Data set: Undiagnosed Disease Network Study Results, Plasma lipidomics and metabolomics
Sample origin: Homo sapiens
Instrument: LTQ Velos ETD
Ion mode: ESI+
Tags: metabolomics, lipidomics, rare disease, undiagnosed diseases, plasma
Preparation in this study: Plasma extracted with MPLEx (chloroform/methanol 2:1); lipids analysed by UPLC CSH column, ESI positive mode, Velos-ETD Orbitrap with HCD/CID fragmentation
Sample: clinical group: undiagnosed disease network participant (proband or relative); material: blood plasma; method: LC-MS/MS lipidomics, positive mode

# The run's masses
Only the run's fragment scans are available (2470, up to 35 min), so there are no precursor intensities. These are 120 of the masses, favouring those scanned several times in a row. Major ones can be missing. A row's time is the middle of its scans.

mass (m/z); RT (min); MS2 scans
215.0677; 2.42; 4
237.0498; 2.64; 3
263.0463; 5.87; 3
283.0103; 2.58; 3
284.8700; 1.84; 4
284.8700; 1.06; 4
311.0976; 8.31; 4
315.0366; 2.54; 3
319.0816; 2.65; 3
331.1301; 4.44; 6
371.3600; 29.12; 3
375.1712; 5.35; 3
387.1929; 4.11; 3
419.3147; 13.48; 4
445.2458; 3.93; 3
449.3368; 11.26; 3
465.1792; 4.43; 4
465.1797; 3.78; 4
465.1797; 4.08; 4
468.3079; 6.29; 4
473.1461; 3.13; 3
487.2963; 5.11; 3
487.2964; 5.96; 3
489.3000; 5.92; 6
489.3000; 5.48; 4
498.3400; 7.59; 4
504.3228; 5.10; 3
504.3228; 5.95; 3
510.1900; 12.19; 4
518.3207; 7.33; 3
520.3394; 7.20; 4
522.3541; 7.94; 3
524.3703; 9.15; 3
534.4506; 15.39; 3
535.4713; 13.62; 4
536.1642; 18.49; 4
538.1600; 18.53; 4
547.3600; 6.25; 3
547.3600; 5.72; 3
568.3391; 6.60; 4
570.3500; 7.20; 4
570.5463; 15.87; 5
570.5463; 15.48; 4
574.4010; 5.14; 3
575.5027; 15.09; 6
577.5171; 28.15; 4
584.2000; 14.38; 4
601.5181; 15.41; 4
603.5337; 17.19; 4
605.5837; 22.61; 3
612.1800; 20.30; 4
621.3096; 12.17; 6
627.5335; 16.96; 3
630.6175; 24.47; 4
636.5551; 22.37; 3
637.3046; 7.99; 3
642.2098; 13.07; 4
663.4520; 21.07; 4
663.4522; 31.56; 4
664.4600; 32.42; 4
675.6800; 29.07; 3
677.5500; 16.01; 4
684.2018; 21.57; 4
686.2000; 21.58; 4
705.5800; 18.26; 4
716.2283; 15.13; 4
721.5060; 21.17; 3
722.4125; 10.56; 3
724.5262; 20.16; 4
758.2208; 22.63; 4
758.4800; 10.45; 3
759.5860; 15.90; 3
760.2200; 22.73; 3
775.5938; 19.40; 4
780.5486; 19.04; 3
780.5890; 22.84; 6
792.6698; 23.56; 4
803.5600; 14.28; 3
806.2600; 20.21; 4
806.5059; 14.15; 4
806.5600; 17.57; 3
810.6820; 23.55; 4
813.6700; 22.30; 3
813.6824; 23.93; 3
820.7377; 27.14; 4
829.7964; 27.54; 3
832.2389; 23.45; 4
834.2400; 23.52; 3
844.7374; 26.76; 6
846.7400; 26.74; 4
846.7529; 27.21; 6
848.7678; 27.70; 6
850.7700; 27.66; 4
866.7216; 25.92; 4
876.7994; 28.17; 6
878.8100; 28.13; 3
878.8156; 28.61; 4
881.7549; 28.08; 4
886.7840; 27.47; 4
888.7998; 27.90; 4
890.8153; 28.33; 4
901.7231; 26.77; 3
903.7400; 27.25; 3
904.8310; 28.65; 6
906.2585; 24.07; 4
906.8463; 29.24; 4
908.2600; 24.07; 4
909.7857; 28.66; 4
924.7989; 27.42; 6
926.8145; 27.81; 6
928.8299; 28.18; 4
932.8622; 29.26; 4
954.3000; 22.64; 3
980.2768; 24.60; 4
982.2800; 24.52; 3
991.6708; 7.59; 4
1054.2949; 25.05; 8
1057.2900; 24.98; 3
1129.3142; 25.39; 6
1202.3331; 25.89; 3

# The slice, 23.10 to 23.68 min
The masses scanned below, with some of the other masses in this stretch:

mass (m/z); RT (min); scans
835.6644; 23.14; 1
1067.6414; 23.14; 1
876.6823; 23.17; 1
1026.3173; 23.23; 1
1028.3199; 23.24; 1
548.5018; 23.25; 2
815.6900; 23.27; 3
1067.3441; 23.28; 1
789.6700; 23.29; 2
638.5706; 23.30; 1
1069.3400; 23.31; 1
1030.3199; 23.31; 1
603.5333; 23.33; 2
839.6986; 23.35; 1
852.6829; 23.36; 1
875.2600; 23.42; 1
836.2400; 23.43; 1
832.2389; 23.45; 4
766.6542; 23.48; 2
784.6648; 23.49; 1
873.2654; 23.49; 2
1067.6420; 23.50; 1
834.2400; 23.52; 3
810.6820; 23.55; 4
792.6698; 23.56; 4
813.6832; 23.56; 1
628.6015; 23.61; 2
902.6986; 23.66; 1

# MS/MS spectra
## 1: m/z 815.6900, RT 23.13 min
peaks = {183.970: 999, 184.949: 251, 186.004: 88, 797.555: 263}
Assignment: Tentative composition C47H94N2O6P+. The selected precursor is its M+2 isotope peak.

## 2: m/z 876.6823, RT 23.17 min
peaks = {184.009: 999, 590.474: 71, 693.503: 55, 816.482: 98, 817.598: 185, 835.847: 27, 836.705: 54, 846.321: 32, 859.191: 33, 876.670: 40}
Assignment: Tentative composition C52H95NO7P+. A better scan would help confirm this. Some main peaks are unassigned, so the spectrum may be mixed.

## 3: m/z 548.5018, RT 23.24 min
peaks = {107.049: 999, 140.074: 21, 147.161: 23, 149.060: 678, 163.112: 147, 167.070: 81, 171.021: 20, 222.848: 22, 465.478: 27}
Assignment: [M+NH4]+ of C35H62O3; probably Irganox 1076, CCCCCCCCCCCCCCCCCCOC(=O)CCc1cc(C(C)(C)C)c(O)c(C(C)(C)C)c1 or a near isomer. Estimated probability 0.81.
Peak assignments:
- 167.070 C9H11O3+
- 163.112 C11H15O+
- 149.060 C9H9O2+
- 107.049 C7H7O+

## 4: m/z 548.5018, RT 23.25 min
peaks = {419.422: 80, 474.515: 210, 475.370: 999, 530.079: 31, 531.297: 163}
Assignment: Composition C35H66NO3+; not identified further. A better scan would help confirm this. Some main peaks are unassigned, so the spectrum may be mixed.

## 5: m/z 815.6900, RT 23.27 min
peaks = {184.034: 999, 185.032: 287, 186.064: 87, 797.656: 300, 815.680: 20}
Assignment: Tentative composition C47H94N2O6P+. The selected precursor is its M+2 isotope peak.

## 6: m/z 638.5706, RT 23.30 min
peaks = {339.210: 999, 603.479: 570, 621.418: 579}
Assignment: Tentative composition C39H76NO5+. Some main peaks are unassigned, so the spectrum may be mixed.

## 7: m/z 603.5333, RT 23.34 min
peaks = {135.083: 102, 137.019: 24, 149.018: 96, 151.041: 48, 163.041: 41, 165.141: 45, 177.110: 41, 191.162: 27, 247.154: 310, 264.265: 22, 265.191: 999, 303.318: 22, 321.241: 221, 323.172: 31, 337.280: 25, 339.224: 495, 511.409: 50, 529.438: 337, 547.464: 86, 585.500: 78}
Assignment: Composition C39H71O4+; not identified further. A better scan would help confirm this. Some main peaks are unassigned, so the spectrum may be mixed.

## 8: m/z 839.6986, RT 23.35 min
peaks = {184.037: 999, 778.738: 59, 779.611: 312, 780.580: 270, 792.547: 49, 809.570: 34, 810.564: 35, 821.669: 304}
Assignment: Likely the lipid SM 44:3;O2 (C49H95N2O6P, [M+H]+). A better scan would help confirm this. Estimated probability 0.74.
Peak assignments:
- 184.037 C4H11NO5P+

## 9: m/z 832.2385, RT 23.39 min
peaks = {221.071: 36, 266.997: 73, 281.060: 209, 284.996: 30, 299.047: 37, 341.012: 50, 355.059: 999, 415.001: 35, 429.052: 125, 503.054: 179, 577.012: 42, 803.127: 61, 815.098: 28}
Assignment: Likely siloxane background ion. A better scan would help confirm this. Estimated probability 0.93.

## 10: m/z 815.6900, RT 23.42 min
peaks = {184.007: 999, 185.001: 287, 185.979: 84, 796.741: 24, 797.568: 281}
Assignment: Tentatively the lipid SM 42:2;O2 (C47H93N2O6P, [M+H]+). The selected precursor is its M+2 isotope peak. Estimated probability 0.61.

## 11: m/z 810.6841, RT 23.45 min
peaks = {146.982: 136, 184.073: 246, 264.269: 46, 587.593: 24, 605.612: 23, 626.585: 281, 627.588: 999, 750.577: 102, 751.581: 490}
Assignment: Tentative composition C48H92NO8+.

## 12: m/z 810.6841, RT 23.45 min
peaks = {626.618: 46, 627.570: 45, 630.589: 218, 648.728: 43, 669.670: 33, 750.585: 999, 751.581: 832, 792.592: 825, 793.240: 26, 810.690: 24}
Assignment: Tentative composition C48H92NO8+. A better scan would help confirm this. Some main peaks are unassigned, so the spectrum may be mixed.

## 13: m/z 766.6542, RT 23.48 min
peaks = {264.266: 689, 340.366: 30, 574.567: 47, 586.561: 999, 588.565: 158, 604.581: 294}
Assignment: Tentative composition C46H88NO7+.

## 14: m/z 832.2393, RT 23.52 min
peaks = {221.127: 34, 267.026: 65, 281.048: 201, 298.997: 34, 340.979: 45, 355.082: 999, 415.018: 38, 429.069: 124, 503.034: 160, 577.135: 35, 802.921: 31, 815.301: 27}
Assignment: Likely siloxane background ion. A better scan would help confirm this. Estimated probability 0.93.

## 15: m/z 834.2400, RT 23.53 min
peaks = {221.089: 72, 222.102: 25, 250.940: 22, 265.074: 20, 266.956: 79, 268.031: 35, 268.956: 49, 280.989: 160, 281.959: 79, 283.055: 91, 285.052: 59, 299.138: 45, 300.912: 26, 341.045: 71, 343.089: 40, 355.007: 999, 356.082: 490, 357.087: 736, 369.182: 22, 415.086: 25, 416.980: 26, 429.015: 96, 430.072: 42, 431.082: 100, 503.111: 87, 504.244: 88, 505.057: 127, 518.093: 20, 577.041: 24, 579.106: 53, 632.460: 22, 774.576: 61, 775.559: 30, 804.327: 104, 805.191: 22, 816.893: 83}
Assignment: Likely siloxane background ion. A better scan would help confirm this. Estimated probability 0.93.

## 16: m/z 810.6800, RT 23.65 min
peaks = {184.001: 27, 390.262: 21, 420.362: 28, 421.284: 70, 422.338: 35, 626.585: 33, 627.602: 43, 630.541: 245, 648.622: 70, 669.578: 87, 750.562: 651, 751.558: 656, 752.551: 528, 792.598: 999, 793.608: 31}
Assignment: Tentative composition C48H92NO8+. A better scan would help confirm this. Some main peaks are unassigned, so the spectrum may be mixed.

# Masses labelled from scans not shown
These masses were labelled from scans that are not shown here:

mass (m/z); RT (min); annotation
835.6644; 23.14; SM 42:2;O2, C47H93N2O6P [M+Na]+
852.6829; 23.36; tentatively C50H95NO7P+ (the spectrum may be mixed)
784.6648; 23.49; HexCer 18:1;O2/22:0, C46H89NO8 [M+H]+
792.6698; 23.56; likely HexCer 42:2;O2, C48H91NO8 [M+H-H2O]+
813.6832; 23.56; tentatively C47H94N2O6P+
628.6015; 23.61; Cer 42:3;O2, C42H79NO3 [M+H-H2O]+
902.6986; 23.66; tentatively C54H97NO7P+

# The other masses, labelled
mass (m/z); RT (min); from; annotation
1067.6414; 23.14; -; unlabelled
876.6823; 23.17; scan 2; tentatively C52H95NO7P+ (the spectrum may be mixed)
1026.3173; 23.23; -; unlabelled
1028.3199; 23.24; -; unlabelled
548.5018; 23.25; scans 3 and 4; likely Irganox 1076 or an isomer, C35H62O3 [M+NH4]+, usually a lab contaminant
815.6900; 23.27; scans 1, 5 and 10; perhaps an isotope peak of C47H94N2O6P+
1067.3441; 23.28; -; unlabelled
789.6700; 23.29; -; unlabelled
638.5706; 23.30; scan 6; tentatively C39H76NO5+ (the spectrum may be mixed)
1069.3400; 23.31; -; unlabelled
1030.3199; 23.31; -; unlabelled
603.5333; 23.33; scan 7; probably C39H71O4+ (the spectrum may be mixed)
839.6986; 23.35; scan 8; likely SM 44:3;O2, C49H95N2O6P [M+H]+
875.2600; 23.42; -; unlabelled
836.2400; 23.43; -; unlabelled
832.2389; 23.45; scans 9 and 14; probably a siloxane background ion
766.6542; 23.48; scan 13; tentatively C46H88NO7+
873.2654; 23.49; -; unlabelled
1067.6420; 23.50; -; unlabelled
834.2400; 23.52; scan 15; probably a siloxane background ion
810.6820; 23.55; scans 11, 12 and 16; tentatively C48H92NO8+